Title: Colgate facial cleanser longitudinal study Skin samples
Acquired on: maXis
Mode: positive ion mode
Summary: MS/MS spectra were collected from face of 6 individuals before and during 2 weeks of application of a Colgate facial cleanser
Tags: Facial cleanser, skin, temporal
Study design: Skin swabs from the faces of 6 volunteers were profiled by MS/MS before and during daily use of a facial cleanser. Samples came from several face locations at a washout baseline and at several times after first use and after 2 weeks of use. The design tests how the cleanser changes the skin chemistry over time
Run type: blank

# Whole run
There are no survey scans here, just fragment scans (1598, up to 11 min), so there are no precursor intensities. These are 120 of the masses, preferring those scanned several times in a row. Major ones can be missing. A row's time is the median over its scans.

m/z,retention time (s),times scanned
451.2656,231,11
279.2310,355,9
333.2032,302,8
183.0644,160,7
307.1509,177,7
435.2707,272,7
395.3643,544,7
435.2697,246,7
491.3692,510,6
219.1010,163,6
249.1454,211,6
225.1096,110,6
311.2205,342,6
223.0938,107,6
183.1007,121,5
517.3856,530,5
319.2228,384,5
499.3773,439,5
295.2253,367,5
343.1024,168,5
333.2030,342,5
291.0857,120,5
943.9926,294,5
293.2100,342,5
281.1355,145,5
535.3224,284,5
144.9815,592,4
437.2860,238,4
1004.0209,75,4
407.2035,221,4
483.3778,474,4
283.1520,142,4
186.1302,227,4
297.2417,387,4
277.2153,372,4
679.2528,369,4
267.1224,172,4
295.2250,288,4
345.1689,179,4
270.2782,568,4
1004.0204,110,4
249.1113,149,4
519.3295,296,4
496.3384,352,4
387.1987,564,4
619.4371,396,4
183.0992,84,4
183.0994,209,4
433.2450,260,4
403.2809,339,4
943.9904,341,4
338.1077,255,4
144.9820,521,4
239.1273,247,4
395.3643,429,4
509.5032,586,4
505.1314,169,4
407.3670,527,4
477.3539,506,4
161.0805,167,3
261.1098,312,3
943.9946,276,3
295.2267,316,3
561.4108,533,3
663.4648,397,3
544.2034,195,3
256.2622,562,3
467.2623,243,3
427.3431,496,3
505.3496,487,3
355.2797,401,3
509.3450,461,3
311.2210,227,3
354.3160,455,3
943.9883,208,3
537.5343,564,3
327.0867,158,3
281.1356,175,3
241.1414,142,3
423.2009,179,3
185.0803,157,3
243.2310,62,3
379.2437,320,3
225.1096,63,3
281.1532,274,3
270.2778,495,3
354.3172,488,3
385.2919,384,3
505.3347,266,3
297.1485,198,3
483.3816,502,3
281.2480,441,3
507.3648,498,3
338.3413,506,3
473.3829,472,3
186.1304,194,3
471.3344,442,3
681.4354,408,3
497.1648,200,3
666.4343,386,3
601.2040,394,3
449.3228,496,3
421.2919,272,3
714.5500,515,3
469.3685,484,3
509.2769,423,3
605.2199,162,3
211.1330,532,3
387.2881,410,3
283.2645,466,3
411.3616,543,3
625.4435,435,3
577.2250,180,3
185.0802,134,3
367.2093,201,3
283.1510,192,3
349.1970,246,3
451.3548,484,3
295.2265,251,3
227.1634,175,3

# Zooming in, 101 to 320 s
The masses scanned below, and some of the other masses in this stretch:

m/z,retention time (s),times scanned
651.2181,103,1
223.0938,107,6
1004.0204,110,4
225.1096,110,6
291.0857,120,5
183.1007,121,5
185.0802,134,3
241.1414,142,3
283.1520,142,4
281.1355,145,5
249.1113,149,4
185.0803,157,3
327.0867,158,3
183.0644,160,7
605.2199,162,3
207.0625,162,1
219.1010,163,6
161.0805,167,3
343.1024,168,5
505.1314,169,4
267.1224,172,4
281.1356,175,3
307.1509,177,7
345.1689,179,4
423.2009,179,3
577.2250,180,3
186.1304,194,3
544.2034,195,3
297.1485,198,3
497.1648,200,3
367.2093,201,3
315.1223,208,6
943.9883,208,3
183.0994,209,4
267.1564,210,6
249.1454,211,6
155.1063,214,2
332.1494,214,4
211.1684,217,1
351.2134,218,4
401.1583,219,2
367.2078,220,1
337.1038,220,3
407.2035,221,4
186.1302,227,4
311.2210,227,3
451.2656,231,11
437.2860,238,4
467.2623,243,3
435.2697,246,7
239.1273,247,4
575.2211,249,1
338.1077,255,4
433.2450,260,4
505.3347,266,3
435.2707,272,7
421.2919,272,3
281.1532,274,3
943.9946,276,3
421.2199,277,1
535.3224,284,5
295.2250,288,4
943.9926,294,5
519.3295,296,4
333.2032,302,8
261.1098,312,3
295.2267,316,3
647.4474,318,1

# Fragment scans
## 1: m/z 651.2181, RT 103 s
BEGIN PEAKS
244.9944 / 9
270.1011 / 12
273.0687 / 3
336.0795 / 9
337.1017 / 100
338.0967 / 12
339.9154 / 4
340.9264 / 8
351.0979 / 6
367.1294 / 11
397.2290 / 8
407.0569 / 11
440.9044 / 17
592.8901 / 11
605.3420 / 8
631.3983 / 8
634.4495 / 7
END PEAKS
Tentatively Diethylene glycol dibenzoate, O=C(OCCOCCOC(=O)c1ccccc1)c1ccccc1 (C18H18O5, [2M+Na]+). This ion alone may not settle the call. Confidence 0.69.
Assigned peaks:
- 351.0979 C22H16NaO3+
- 244.9944 C8H5O9+

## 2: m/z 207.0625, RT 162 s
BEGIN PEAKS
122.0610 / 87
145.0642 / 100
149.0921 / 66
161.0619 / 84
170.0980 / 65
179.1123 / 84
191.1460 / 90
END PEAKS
Ion formula C9H12NaO4+; adduct and structure open. This ion alone may not settle the call. Much of the strong signal is not assigned to this ion.

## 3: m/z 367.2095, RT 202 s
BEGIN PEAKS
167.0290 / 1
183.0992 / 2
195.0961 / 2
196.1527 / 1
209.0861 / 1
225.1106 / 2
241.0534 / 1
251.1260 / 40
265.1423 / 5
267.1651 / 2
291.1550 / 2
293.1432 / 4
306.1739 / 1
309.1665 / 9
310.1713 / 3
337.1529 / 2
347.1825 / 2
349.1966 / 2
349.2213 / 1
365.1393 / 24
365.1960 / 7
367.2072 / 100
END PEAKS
Ion formula probably C18H32NaO6+. Confidence 0.76.
Assigned peaks:
- 367.2072 precursor
- 349.1966 C18H30NaO5+
- 309.1665 C15H26NaO5+
- 291.1550 C15H24NaO4+
- 251.1260 C12H20NaO4+
- 183.0992 C8H16NaO3+

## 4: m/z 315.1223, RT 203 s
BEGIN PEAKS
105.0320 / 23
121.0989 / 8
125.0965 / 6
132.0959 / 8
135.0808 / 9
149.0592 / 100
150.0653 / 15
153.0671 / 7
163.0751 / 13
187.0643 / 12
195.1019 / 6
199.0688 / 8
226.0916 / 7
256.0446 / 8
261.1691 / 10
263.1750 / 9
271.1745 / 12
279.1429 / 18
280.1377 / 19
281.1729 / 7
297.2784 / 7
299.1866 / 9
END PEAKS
[M+H]+ of C18H18O5; probably Diethylene glycol dibenzoate, O=C(OCCOCCOC(=O)c1ccccc1)c1ccccc1 or a near isomer. Confidence 0.71.
Assigned peaks:
- 195.1019 C11H15O3+
- 163.0751 C10H11O2+
- 149.0592 C9H9O2+
- 135.0808 C9H11O+
- 125.0965 C8H13O+
- 105.0320 C7H5O+
Chance of each structure for C18H18O5 [M+H]+:
- Diethylene glycol dibenzoate, O=C(OCCOCCOC(=O)c1ccccc1)c1ccccc1, p=0.43
- not listed, p=0.57

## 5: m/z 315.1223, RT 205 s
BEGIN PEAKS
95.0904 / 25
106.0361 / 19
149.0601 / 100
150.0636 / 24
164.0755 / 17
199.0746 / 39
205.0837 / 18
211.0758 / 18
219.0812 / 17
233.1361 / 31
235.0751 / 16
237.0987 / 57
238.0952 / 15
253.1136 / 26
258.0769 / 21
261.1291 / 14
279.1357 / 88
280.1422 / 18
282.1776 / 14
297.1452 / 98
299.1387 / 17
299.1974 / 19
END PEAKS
Ion formula probably C18H19O5+. Much of the strong signal is not assigned to this ion.

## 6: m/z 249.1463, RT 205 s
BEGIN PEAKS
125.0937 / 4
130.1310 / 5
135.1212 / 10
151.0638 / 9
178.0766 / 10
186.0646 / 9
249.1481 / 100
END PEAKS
Ion formula probably C15H21O3+. This scan alone may not settle the call.

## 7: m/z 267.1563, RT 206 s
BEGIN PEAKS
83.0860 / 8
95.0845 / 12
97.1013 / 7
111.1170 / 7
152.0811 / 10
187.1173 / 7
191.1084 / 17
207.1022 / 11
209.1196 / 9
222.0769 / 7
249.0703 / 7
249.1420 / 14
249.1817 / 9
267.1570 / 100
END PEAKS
Ion formula probably C15H23O4+. This scan alone may not settle the call.

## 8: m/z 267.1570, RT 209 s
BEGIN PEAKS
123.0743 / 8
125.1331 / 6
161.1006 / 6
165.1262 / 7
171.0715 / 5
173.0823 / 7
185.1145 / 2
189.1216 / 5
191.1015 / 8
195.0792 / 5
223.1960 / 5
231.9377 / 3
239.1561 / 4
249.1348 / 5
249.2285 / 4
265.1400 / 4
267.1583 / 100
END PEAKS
Ion formula C15H23O4+; adduct and structure open. This scan alone may not settle the call.

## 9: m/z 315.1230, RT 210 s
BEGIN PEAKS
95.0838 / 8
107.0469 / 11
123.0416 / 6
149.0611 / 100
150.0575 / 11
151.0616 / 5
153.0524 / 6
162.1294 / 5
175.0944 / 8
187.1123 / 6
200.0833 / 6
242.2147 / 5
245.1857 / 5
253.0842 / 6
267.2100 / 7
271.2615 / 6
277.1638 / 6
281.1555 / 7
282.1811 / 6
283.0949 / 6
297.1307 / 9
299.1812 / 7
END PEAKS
Ion formula probably C18H19O5+. This scan alone may not settle the call.

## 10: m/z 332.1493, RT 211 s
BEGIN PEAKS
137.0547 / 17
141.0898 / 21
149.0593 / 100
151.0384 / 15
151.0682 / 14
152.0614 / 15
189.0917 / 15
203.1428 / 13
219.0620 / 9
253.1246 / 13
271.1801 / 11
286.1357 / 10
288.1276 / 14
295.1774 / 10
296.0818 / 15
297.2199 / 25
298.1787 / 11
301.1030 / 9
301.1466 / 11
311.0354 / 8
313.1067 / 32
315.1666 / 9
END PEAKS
Ion formula probably C18H22NO5+. Confidence 0.81.
Assigned peaks:
- 203.1428 C14H19O+
- 189.0917 C12H13O2+
- 151.0384 C8H7O3+
- 149.0593 C9H9O2+
- 141.0898 C8H13O2+

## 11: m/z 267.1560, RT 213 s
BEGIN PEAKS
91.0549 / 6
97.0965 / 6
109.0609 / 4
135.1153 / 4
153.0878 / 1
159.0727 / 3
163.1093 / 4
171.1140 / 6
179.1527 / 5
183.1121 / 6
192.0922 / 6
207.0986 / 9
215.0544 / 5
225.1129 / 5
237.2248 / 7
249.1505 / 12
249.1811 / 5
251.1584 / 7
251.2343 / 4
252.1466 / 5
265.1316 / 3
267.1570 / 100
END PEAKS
Ion formula probably C13H24NaO4+. This scan alone may not settle the call.

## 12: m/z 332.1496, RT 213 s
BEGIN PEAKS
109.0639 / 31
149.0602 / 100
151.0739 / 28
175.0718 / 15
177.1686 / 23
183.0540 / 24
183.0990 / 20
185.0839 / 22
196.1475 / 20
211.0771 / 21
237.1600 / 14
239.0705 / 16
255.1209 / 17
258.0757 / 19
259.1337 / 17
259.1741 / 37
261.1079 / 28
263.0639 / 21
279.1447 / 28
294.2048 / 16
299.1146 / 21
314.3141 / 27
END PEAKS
Ion formula probably C18H22NO5+.

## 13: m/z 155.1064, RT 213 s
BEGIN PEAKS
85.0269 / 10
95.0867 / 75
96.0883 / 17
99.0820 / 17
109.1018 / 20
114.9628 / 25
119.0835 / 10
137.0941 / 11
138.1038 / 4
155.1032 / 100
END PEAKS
Neutral losses: CH2O2 to 109.1018. Fragments with one fitting formula: 109.1018 C8H13+, 95.0867 C7H11+.

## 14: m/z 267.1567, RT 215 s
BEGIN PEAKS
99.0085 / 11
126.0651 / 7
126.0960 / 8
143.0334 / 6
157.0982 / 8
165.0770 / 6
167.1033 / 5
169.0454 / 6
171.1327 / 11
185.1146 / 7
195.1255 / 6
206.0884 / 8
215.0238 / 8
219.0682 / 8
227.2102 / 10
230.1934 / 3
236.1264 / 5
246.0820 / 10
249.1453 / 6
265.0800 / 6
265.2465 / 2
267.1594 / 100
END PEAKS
Neutral losses: H2O to 249.1453.

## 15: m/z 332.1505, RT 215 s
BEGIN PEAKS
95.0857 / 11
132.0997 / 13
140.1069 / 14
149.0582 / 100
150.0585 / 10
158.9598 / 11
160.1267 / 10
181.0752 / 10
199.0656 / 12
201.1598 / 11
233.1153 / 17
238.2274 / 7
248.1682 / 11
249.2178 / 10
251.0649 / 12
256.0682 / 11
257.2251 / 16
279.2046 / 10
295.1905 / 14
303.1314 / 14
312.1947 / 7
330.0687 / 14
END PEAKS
Ion formula probably C18H22NO5+. This scan alone may not settle the call.

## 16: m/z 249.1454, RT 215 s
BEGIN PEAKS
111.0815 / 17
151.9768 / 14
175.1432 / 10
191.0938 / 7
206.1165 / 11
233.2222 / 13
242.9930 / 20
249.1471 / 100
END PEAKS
Ion formula probably C13H22NaO3+. This scan alone may not settle the call.

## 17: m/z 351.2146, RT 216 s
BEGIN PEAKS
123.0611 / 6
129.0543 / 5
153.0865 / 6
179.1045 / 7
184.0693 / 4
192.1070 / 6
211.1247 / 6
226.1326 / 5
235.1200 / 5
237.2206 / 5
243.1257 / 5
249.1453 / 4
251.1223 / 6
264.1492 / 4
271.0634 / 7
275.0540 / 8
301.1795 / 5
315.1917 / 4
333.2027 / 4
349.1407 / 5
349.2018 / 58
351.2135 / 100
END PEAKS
Ion formula probably C20H31O5+. This scan alone may not settle the call.

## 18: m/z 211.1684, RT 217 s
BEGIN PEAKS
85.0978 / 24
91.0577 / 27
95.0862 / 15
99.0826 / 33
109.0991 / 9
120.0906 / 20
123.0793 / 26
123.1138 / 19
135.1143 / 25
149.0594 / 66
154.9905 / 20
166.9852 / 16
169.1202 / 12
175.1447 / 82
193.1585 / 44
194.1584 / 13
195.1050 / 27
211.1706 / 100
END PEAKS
Ion formula probably C13H23O2+.

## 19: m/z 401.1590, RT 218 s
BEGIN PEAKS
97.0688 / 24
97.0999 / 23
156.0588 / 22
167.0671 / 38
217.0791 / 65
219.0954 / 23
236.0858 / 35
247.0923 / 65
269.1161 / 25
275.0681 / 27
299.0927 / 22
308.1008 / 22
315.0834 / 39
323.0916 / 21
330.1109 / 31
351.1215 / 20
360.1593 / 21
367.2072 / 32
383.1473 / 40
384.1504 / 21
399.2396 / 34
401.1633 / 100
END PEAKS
Neutral losses: H2O to 383.1473, C5H8O4 to 269.1161. Fragments with one fitting formula: 97.0999 C7H13+.

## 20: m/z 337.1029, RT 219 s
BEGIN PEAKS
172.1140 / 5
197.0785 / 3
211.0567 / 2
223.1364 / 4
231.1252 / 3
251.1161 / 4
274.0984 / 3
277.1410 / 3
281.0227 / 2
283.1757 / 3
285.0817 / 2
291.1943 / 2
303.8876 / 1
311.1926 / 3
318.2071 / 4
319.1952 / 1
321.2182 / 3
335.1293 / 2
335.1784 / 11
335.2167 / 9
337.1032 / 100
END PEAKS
Ion formula probably C18H18NaO5+. This ion alone may not settle the call.

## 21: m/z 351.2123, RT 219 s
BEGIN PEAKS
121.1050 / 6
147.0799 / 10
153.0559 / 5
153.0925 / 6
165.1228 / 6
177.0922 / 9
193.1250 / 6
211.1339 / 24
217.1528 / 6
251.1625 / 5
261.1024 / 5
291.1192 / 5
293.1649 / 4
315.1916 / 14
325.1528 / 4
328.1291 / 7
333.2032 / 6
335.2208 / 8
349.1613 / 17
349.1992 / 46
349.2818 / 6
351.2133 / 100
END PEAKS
Ion formula probably C18H32NaO5+. This ion alone may not settle the call.

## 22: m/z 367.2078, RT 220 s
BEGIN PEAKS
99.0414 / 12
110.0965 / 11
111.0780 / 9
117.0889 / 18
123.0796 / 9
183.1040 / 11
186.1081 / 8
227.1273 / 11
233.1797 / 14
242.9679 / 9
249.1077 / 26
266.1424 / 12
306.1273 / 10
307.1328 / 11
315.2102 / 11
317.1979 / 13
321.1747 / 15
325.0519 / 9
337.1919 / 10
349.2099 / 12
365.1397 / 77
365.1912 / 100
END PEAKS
Ion formula probably C20H31O6+. This scan alone may not settle the call. Much of the strong signal is not assigned to this ion.

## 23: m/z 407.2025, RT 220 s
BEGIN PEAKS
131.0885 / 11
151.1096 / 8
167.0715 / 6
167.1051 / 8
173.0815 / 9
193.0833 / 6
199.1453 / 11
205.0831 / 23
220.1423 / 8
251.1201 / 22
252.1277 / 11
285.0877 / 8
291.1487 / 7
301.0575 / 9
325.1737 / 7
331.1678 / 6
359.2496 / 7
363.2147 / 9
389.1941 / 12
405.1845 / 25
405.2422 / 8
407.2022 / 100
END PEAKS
Ion formula probably C22H31O7+. This scan alone may not settle the call.

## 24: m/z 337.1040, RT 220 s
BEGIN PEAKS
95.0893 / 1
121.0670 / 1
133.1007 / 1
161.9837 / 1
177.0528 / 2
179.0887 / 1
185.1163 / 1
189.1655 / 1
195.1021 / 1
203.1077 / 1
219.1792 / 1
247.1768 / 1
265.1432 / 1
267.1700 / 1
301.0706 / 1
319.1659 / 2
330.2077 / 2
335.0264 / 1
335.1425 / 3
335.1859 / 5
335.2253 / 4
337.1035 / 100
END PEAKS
Ion formula probably C18H18NaO5+. This ion alone may not settle the call.

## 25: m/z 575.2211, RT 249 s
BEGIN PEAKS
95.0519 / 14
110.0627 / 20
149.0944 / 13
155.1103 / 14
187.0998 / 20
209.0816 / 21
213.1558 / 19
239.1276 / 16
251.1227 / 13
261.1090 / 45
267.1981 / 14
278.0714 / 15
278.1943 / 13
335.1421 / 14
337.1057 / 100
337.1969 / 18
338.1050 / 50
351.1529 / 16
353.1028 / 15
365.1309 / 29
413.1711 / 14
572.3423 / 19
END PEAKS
Neutral losses: C6H10O5 to 413.1711.

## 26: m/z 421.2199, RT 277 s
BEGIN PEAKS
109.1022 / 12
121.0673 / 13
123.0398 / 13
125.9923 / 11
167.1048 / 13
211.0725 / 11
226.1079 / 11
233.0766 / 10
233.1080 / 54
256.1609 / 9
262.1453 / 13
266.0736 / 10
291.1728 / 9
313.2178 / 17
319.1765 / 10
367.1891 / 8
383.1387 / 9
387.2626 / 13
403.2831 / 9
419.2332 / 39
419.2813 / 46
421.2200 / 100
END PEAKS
Neutral losses: 3 H2O to 367.1891. Fragments with one fitting formula: 109.1022 C8H13+.

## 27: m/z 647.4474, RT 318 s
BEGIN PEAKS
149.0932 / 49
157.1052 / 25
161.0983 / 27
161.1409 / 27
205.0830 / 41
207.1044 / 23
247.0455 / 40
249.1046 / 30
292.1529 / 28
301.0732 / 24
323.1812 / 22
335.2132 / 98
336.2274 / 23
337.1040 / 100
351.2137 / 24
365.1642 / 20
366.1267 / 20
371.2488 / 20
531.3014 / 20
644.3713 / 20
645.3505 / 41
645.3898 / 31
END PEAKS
Ion formula C36H64NaO8+; adduct and structure open. This scan alone may not settle the call.

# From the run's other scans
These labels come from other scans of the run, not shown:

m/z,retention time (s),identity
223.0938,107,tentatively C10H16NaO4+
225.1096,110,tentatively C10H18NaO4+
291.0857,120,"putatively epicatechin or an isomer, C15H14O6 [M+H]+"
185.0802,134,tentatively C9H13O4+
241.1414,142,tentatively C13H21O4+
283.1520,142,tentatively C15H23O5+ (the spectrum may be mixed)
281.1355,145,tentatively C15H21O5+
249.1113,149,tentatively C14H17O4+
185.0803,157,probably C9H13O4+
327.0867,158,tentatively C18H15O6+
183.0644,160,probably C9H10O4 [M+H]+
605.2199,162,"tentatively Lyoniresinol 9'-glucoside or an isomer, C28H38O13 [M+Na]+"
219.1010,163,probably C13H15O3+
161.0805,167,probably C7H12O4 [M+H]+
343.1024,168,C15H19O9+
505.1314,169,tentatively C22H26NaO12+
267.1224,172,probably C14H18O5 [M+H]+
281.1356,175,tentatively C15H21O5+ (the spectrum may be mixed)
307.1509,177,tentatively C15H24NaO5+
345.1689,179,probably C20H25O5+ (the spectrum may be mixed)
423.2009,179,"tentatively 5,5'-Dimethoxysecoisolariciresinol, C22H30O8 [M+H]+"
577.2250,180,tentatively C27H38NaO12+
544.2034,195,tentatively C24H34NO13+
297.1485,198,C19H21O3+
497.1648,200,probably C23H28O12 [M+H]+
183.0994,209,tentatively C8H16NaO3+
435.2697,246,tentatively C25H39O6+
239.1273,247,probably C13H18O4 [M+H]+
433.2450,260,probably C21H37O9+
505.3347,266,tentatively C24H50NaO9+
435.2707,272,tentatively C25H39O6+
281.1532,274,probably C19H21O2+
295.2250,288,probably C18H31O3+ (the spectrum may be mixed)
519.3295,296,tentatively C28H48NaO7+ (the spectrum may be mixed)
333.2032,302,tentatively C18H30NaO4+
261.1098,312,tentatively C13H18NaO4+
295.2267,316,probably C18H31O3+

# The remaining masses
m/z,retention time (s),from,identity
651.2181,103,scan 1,"tentatively Diethylene glycol dibenzoate, C18H18O5 [2M+Na]+, usually a lab contaminant"
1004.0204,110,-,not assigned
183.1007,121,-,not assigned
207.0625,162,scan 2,probably C9H12NaO4+ (the spectrum may be mixed)
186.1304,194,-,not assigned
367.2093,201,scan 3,tentatively C18H32NaO6+
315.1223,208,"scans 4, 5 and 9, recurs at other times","likely Diethylene glycol dibenzoate or an isomer, C18H18O5 [M+H]+, usually a lab contaminant (perhaps background, or a peak's tail)"
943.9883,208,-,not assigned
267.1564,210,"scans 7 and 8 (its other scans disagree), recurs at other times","tentatively C15H23O4+ (perhaps background, or a peak's tail)"
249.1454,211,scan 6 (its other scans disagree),tentatively C15H21O3+
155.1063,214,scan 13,not assigned
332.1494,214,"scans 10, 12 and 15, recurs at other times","tentatively C18H22NO5+ (perhaps background, or a peak's tail)"
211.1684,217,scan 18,tentatively C13H23O2+
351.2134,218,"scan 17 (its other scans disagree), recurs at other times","tentatively C20H31O5+ (perhaps background, or a peak's tail)"
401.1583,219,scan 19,not assigned
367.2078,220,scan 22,tentatively C20H31O6+ (the spectrum may be mixed)
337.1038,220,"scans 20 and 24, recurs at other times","tentatively C18H18NaO5+ (perhaps background, or a peak's tail)"
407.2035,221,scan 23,tentatively C22H31O7+
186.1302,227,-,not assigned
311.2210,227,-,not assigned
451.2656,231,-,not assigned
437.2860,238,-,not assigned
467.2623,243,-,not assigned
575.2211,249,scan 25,not assigned
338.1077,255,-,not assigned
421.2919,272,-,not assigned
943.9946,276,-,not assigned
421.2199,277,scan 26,not assigned
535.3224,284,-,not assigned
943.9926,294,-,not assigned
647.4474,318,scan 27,probably C36H64NaO8+